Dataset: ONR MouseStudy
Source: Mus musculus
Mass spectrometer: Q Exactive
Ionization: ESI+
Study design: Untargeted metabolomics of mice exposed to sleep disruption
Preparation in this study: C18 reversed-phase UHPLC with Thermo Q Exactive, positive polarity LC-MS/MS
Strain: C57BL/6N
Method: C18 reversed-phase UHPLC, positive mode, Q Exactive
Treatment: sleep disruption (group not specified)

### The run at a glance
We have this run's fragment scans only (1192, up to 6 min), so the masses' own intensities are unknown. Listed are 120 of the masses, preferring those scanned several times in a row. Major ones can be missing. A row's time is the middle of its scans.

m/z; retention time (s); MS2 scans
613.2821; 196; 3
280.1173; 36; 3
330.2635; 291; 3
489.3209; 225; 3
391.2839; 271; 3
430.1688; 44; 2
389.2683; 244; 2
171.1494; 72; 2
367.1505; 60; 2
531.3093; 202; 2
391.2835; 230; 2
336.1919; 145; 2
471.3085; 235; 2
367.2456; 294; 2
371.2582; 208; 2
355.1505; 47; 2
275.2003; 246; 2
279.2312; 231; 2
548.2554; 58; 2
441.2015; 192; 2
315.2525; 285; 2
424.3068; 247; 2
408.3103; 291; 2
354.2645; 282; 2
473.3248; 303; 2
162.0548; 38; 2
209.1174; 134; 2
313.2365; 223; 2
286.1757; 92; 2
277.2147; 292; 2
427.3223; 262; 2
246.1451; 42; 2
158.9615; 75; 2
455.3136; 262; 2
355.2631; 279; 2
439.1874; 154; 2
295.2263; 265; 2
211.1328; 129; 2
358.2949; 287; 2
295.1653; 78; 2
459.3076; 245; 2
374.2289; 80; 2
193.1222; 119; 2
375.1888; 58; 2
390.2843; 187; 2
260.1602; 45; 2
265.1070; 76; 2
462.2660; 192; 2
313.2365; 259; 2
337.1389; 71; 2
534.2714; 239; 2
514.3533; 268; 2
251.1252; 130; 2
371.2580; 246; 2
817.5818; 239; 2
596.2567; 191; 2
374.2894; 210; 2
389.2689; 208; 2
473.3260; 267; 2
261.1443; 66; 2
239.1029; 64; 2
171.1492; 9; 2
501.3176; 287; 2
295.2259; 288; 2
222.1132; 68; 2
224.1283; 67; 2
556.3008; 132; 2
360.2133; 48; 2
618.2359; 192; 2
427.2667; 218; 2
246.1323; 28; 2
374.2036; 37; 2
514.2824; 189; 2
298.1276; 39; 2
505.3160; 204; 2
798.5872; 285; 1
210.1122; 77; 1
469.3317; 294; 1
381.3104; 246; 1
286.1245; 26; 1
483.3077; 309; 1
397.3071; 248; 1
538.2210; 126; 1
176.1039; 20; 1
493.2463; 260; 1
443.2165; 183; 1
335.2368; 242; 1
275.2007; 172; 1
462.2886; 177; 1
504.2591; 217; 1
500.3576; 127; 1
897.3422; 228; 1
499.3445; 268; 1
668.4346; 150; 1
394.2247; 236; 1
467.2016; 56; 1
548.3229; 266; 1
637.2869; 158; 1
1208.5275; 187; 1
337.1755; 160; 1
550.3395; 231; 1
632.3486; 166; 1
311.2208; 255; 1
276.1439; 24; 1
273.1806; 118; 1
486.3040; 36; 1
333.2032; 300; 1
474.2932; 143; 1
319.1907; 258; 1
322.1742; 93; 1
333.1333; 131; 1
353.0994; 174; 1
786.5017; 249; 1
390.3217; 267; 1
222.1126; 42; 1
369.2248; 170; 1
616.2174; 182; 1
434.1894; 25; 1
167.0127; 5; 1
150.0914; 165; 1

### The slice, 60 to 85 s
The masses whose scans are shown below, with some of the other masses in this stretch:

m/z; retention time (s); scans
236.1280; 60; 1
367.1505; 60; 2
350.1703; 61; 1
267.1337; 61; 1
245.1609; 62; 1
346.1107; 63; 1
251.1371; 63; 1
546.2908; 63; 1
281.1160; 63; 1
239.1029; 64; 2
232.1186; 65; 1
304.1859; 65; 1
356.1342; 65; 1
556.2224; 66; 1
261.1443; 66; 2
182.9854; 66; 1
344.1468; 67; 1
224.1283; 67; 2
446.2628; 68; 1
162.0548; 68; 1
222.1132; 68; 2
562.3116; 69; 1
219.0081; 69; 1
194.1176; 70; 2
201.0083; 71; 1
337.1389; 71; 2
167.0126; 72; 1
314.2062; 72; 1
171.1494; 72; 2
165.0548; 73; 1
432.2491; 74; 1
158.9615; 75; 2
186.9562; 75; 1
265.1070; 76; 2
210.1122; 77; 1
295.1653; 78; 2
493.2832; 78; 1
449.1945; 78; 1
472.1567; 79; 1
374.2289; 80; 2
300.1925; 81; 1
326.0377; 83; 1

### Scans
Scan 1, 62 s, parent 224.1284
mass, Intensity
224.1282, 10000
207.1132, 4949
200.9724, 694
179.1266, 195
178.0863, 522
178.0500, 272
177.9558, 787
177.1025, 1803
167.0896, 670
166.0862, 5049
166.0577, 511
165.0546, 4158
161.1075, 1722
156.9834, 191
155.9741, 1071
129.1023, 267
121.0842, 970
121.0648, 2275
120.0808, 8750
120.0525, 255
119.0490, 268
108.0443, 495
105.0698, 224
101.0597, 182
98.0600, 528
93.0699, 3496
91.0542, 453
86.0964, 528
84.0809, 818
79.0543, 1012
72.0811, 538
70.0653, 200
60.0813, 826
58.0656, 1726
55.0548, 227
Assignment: Ion formula C12H18NO3+; adduct and structure open. A better scan would help confirm this. Estimated probability 0.94.
Assigned peaks: 58.0656 C3H8N+; 60.0813 C3H10N+; 72.0811 C4H10N+; 79.0543 C6H7+; 84.0809 C5H10N+; 86.0964 C5H12N+; 91.0542 C7H7+; 93.0699 C7H9+; 98.0600 C5H8NO+; 108.0443 C6H6NO+; 120.0808 C8H10N+; 121.0648 C8H9O+; 165.0546 C9H9O3+; 166.0862 C9H12NO2+; 178.0863 C10H12NO2+; 224.1282 C12H18NO3+ precursor

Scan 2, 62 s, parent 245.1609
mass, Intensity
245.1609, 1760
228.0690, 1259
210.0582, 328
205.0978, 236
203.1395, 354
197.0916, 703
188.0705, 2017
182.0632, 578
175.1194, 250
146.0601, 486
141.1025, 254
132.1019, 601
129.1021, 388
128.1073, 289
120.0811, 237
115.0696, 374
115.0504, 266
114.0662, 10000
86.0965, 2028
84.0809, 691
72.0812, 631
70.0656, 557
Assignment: Likely formula C10H20N4O3 ([M+H]+, ion C10H21N4O3+). Estimated probability 0.97. Likely class: Carboxylic acids and derivatives.
Assigned peaks: 70.0656 C4H8N+; 72.0812 C4H10N+; 84.0809 C5H10N+; 86.0965 C5H12N+; 114.0662 C4H8N3O+; 132.1019 C6H14NO2+; 245.1609 C10H21N4O3+ precursor
Possible structures for C10H20N4O3 [M+H]+ (probability): 0.16 CCC(C)C(NC(=O)CN(C)C(=N)N)C(=O)O; 0.11 CC(C)CC(NC(=O)CN(C)C(=N)N)C(=O)O; 0.73 not listed

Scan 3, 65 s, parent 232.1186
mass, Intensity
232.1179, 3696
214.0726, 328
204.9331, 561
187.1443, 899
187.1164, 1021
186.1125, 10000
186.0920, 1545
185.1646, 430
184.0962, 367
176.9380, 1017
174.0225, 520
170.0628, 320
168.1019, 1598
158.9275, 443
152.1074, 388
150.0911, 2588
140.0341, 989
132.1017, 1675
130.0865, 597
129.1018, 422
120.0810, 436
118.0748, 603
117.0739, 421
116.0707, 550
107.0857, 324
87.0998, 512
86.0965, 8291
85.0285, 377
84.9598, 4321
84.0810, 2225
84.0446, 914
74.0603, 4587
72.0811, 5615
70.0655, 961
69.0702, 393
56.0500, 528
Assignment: Likely formula C10H17NO5 ([M+H]+, ion C10H18NO5+). Estimated probability 0.97. Likely class: Carboxylic acids and derivatives.
Assigned peaks: 56.0500 C3H6N+; 70.0655 C4H8N+; 72.0811 C4H10N+; 74.0603 C3H8NO+; 84.0446 C4H6NO+; 84.0810 C5H10N+; 86.0965 C5H12N+; 116.0707 C5H10NO2+; 120.0810 C8H10N+; 130.0865 C6H12NO2+; 132.1017 C6H14NO2+; 150.0911 C9H12NO+; 168.1019 C9H14NO2+; 186.1125 C9H16NO3+; 232.1179 C10H18NO5+ precursor

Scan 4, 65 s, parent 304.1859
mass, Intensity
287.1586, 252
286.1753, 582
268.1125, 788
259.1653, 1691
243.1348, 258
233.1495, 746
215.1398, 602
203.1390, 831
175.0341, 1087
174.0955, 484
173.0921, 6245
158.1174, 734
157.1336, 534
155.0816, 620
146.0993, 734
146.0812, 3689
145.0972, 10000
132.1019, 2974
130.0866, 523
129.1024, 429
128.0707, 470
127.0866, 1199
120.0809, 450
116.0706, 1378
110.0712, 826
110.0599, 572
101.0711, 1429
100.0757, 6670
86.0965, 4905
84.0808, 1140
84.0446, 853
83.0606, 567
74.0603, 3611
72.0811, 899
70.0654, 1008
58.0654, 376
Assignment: Likely formula C13H25N3O5 ([M+H]+, ion C13H26N3O5+). Estimated probability 0.97.
Assigned peaks: 70.0654 C4H8N+; 72.0811 C4H10N+; 74.0603 C3H8NO+; 83.0606 C4H7N2+; 84.0446 C4H6NO+; 84.0808 C5H10N+; 86.0965 C5H12N+; 100.0757 C5H10NO+; 101.0711 C4H9N2O+; 110.0599 C6H8NO+; 110.0712 C5H8N3+; 116.0706 C5H10NO2+; 120.0809 C8H10N+; 127.0866 C6H11N2O+; 128.0707 C6H10NO2+; 129.1024 C6H13N2O+; 130.0866 C6H12NO2+; 132.1019 C6H14NO2+; 145.0972 C6H13N2O2+; 146.0812 C6H12NO3+; 155.0816 C7H11N2O2+; 157.1336 C8H17N2O+; 158.1174 C8H16NO2+; 173.0921 C7H13N2O3+; 175.0341 C5H7N2O5+; 203.1390 C9H19N2O3+; 215.1398 C10H19N2O3+; 233.1495 C10H21N2O4+; 259.1653 C12H23N2O4+; 286.1753 C13H24N3O4+

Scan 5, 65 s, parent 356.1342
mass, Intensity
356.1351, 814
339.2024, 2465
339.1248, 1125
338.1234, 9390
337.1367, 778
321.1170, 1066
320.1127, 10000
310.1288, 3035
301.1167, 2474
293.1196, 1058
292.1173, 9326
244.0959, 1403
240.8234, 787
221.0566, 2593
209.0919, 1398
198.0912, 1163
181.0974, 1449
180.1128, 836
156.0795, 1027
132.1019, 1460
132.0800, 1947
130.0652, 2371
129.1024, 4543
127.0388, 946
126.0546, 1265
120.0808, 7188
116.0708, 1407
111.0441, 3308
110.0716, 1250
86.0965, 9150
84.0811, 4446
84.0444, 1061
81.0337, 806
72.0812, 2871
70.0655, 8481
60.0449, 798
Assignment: Best ion formula, uncertain: C16H22NO8+. Estimated probability 0.85.
Assigned peaks: 60.0449 C2H6NO+; 70.0655 C4H8N+; 72.0812 C4H10N+; 81.0337 C5H5O+; 84.0444 C4H6NO+; 84.0811 C5H10N+; 86.0965 C5H12N+; 111.0441 C6H7O2+; 116.0708 C5H10NO2+; 120.0808 C8H10N+; 126.0546 C6H8NO2+; 127.0388 C6H7O3+; 130.0652 C9H8N+; 132.0800 C9H10N+; 132.1019 C6H14NO2+; 198.0912 C13H12NO+; 244.0959 C14H14NO3+; 292.1173 C15H18NO5+; 301.1167 C13H19NO7+•; 310.1288 C15H20NO6+; 320.1127 C16H18NO6+; 338.1234 C16H20NO7+; 356.1351 C16H22NO8+ precursor

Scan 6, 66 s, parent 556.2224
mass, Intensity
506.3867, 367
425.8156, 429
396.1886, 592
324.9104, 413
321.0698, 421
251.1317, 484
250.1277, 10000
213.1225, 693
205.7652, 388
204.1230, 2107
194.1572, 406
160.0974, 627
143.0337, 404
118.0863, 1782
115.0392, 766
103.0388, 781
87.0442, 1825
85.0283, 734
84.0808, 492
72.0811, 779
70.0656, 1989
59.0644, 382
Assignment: Tentative formulas, best first: C22H38NO15+ 0.70. Assuming C22H38NO15+: peaks explained: 396.1886 C16H30NO10+, 250.1277 C10H20NO6+, 204.1230 C9H18NO4+, 160.0974 C7H14NO3+, 143.0337 C6H7O4+, 115.0392 C5H7O3+, 103.0388 C4H7O3+, 87.0442 C4H7O2+, 85.0283 C4H5O2+. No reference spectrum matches.

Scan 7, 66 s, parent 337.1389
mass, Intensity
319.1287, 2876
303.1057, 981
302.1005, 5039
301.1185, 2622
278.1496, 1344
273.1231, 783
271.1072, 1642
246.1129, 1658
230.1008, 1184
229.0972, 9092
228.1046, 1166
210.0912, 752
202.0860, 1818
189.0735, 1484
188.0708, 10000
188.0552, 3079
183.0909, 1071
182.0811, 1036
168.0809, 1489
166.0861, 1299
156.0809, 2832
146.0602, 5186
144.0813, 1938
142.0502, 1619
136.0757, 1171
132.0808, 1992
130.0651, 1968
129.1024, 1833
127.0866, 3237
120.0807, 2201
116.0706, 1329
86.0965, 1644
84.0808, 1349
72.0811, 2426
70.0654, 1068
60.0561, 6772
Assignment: Likely formula C16H20N2O6 ([M+H]+, ion C16H21N2O6+). Estimated probability 0.85. Likely class: Carboxylic acids and derivatives. A better scan would help confirm this.
Assigned peaks: 70.0654 C4H8N+; 72.0811 C4H10N+; 84.0808 C5H10N+; 86.0965 C5H12N+; 116.0706 C5H10NO2+; 120.0807 C8H10N+; 127.0866 C6H11N2O+; 129.1024 C6H13N2O+; 130.0651 C9H8N+; 132.0808 C9H10N+; 136.0757 C8H10NO+; 142.0502 C6H8NO3+; 144.0813 C10H10N+; 146.0602 C9H8NO+; 156.0809 C11H10N+; 166.0861 C9H12NO2+; 168.0809 C12H10N+; 182.0811 C9H12NO3+; 183.0909 C12H11N2+; 188.0552 C7H10NO5+; 188.0708 C11H10NO2+; 202.0860 C12H12NO2+; 210.0912 C14H12NO+; 229.0972 C13H13N2O2+; 246.1129 C14H16NO3+; 271.1072 C15H15N2O3+; 273.1231 C15H17N2O3+; 301.1185 C16H17N2O4+; 319.1287 C16H19N2O5+

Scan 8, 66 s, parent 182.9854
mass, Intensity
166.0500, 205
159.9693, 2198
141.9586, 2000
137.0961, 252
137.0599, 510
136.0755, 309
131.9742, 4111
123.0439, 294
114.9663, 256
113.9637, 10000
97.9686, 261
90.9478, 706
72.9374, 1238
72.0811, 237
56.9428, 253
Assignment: Likely inorganic or metal-containing ion. Estimated probability 0.80.

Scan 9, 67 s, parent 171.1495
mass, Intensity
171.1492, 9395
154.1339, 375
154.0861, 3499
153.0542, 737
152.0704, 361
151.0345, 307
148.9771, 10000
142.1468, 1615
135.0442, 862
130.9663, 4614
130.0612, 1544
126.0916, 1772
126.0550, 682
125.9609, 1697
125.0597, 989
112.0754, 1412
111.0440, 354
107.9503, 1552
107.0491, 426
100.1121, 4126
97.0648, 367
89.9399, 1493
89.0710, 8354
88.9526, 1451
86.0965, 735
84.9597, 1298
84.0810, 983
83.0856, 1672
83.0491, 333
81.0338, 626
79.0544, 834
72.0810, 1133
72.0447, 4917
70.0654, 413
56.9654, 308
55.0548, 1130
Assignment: Likely formula C9H18N2O ([M+H]+, ion C9H19N2O+).

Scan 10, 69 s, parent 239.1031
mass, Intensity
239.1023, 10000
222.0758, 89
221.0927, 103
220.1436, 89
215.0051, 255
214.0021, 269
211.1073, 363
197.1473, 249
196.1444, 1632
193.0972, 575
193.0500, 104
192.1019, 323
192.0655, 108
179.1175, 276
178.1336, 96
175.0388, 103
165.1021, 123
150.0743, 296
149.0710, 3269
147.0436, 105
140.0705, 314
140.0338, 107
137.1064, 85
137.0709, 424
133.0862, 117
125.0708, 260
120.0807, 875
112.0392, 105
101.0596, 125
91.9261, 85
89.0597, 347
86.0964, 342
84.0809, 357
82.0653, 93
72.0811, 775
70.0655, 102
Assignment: Likely formula C11H14N2O4 ([M+H]+, ion C11H15N2O4+). Estimated probability 0.78.
Assigned peaks: 72.0811 C4H10N+; 84.0809 C5H10N+; 86.0964 C5H12N+; 89.0597 C4H9O2+; 120.0807 C8H10N+; 125.0708 C6H9N2O+; 137.0709 C7H9N2O+; 140.0705 C7H10NO2+; 149.0710 C8H9N2O+; 193.0972 C10H13N2O2+; 211.1073 C10H15N2O3+; 239.1023 C11H15N2O4+ precursor

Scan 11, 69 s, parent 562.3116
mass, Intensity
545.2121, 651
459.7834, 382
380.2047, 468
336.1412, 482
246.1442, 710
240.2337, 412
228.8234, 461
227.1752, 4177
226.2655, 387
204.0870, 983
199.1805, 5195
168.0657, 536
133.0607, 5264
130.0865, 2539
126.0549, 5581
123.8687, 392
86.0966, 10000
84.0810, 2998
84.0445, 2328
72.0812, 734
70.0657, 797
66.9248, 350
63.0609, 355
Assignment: Low-mass fragments fit 130.0865 C6H12NO2+, 86.0966 C5H12N+, 84.0810 C5H10N+, 84.0445 C4H6NO+, 72.0812 C4H10N+, 70.0657 C4H8N+. Commonly read as 86.0966 (leucine or isoleucine immonium), 84.0810 (lysine or pipecolate immonium), 84.0445 (glutamate or glutamine fragment), though other structures fit. Formula: undetermined. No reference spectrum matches.

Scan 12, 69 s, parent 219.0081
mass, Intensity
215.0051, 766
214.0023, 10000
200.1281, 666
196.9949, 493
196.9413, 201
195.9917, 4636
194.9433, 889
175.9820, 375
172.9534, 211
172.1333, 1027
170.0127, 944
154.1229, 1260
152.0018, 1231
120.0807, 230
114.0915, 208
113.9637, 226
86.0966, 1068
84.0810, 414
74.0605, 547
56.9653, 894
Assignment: Formula: undetermined. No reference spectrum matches.

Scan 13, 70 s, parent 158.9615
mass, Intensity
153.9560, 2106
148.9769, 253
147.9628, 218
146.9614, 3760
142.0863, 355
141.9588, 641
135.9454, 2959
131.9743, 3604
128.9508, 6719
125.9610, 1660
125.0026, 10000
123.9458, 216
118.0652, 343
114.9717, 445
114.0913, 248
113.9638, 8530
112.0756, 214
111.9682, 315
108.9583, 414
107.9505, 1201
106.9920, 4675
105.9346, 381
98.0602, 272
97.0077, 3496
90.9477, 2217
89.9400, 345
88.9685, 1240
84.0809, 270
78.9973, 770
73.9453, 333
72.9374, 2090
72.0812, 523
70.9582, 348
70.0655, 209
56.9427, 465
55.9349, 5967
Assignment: Likely salt cluster ion. Estimated probability 0.80.

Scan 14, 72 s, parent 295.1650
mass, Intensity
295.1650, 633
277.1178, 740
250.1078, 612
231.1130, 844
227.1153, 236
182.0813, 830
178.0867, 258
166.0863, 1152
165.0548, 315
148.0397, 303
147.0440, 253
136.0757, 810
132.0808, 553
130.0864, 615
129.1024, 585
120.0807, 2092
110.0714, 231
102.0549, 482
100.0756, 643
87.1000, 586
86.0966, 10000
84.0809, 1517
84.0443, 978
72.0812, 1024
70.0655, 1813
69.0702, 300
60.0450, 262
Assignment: [M+H]+ of C15H22N2O4; probably H-Leu-Tyr-OH, CC(C)CC(N)C(=O)NC(Cc1ccc(O)cc1)C(=O)O or a near isomer. Estimated probability 0.80. Likely class: Carboxylic acids and derivatives.
Assigned peaks: 70.0655 C4H8N+; 72.0812 C4H10N+; 84.0443 C4H6NO+; 84.0809 C5H10N+; 86.0966 C5H12N+; 100.0756 C5H10NO+; 102.0549 C4H8NO2+; 120.0807 C8H10N+; 129.1024 C6H13N2O+; 130.0864 C6H12NO2+; 132.0808 C9H10N+; 136.0757 C8H10NO+; 166.0863 C9H12NO2+; 182.0813 C9H12NO3+; 231.1130 C13H15N2O2+; 250.1078 C13H16NO4+; 295.1650 C15H23N2O4+ precursor
Possible structures for C15H22N2O4 [M+H]+ (probability): 0.31 H-Leu-Tyr-OH, CC(C)CC(N)C(=O)NC(Cc1ccc(O)cc1)C(=O)O; 0.09 Ile-Tyr, CCC(C)C(N)C(=O)NC(Cc1ccc(O)cc1)C(=O)O; 0.60 not listed

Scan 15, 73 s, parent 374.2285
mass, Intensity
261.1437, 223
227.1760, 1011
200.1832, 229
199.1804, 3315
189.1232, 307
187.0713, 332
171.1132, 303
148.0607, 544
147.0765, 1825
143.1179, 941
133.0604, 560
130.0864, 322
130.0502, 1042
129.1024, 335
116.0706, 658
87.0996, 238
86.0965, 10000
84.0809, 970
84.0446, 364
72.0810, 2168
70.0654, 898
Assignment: [M+H]+ of C17H31N3O6; a weak lead is Ile-Ile-Glu, CCC(C)C(N)C(=O)NC(C(=O)NC(CCC(=O)O)C(=O)O)C(C)CC or something close to it. Estimated probability 0.51.
Assigned peaks: 70.0654 C4H8N+; 72.0810 C4H10N+; 84.0809 C5H10N+; 86.0965 C5H12N+; 116.0706 C5H10NO2+; 130.0502 C5H8NO3+; 133.0604 C4H9N2O3+; 143.1179 C7H15N2O+; 147.0765 C5H11N2O3+; 148.0607 C5H10NO4+; 199.1804 C11H23N2O+; 227.1760 C12H23N2O2+
Possible structures for C17H31N3O6 [M+H]+ (probability): 0.16 Ile-Ile-Glu, CCC(C)C(N)C(=O)NC(C(=O)NC(CCC(=O)O)C(=O)O)C(C)CC; 0.10 Leu-Leu-Glu, CC(C)CC(N)C(=O)NC(CC(C)C)C(=O)NC(CCC(=O)O)C(=O)O; 0.07 Ile-Leu-Glu, CCC(C)C(N)C(=O)NC(CC(C)C)C(=O)NC(CCC(=O)O)C(=O)O; 0.05 Leu-Ile-Glu, CCC(C)C(NC(=O)C(N)CC(C)C)C(=O)NC(CCC(=O)O)C(=O)O; 0.62 not listed

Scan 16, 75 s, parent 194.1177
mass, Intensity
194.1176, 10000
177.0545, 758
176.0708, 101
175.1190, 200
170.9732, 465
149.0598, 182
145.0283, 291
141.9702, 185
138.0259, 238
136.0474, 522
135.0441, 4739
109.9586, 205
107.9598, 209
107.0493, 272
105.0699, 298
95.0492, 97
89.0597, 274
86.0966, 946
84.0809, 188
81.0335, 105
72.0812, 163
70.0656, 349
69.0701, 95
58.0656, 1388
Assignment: Likely formula C11H15NO2 ([M+H]+, ion C11H16NO2+). Estimated probability 0.81.
Assigned peaks: 58.0656 C3H8N+; 70.0656 C4H8N+; 86.0966 C5H12N+; 105.0699 C8H9+; 107.0493 C7H7O+; 135.0441 C8H7O2+; 194.1176 C11H16NO2+ precursor

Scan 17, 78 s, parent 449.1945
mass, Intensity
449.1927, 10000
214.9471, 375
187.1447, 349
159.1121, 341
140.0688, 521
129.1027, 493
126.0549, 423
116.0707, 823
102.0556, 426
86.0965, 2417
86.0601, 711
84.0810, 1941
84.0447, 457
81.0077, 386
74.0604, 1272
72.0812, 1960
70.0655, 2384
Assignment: Low-mass fragments fit 129.1027 C6H13N2O+, 116.0707 C5H10NO2+, 102.0556 C4H8NO2+, 86.0965 C5H12N+, 86.0601 C4H8NO+, 84.0810 C5H10N+, 84.0447 C4H6NO+, 74.0604 C3H8NO+, 72.0812 C4H10N+, 70.0655 C4H8N+. Commonly read as 86.0965 (leucine or isoleucine immonium), 84.0810 (lysine or pipecolate immonium), 84.0447 (glutamate or glutamine fragment), though other structures fit. Formula: undetermined. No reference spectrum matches.

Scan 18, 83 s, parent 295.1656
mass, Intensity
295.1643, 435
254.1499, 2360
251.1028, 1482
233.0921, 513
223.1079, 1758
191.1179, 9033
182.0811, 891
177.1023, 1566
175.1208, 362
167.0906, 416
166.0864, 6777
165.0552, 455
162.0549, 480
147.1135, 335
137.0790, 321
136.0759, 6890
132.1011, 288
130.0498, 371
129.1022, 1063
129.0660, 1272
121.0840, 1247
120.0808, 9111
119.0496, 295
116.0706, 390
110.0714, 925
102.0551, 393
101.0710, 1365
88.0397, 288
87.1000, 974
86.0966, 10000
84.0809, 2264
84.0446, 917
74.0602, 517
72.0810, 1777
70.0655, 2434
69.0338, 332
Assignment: [M+H]+ of C15H22N2O4; probably H-Tyr-Leu-OH, CC(C)CC(NC(=O)C(N)Cc1ccc(O)cc1)C(=O)O or a near isomer. Estimated probability 0.74. Likely class: Carboxylic acids and derivatives.
Assigned peaks: 70.0655 C4H8N+; 72.0810 C4H10N+; 74.0602 C3H8NO+; 84.0446 C4H6NO+; 84.0809 C5H10N+; 86.0966 C5H12N+; 101.0710 C4H9N2O+; 120.0808 C8H10N+; 129.0660 C5H9N2O2+; 129.1022 C6H13N2O+; 136.0759 C8H10NO+; 162.0549 C9H8NO2+; 165.0552 C9H9O3+; 166.0864 C9H12NO2+; 177.1023 C10H13N2O+; 182.0811 C9H12NO3+; 191.1179 C11H15N2O+; 223.1079 C11H15N2O3+; 233.0921 C12H13N2O3+; 251.1028 C12H15N2O4+; 254.1499 C14H22O4+•; 295.1643 C15H23N2O4+ precursor

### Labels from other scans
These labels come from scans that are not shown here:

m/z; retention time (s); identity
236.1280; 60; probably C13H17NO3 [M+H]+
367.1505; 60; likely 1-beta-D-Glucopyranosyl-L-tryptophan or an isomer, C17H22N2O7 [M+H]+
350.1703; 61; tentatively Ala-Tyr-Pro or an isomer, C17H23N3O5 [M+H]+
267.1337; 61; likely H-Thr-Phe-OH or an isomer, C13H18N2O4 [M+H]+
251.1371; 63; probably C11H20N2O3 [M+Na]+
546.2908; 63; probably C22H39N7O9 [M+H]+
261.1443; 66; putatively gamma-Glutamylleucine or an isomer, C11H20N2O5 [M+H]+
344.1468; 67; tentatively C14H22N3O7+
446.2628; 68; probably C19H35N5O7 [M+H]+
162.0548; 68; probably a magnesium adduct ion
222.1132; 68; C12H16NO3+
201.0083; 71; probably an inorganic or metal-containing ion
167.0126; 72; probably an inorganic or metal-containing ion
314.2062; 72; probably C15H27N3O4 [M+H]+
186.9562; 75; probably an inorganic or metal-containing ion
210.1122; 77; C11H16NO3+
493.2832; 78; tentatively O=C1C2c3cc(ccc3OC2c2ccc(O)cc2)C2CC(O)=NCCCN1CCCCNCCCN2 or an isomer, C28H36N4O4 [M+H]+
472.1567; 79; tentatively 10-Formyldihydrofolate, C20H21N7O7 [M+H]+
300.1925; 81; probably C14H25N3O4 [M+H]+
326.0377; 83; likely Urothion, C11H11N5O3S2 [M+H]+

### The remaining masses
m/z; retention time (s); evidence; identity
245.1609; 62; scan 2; probably C10H20N4O3 [M+H]+
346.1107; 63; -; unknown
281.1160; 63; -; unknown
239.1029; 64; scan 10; probably C11H14N2O4 [M+H]+
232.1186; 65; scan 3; probably C10H17NO5 [M+H]+
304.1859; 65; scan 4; probably C13H25N3O5 [M+H]+
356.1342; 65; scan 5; tentatively C16H22NO8+
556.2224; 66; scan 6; unknown
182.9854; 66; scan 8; probably an inorganic or metal-containing ion
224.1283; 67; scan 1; probably C12H18NO3+
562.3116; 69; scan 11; unknown
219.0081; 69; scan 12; unknown
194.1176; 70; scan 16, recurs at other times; probably C11H15NO2 [M+H]+ (perhaps background, or a peak's tail)
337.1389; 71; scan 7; probably C16H20N2O6 [M+H]+
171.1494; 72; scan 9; probably C9H18N2O [M+H]+
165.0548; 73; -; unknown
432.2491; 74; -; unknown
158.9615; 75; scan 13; probably a salt cluster ion
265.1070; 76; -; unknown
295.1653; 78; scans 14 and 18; likely H-Leu-Tyr-OH or an isomer, C15H22N2O4 [M+H]+
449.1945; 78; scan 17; unknown
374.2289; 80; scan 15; tentatively Ile-Ile-Glu or an isomer, C17H31N3O6 [M+H]+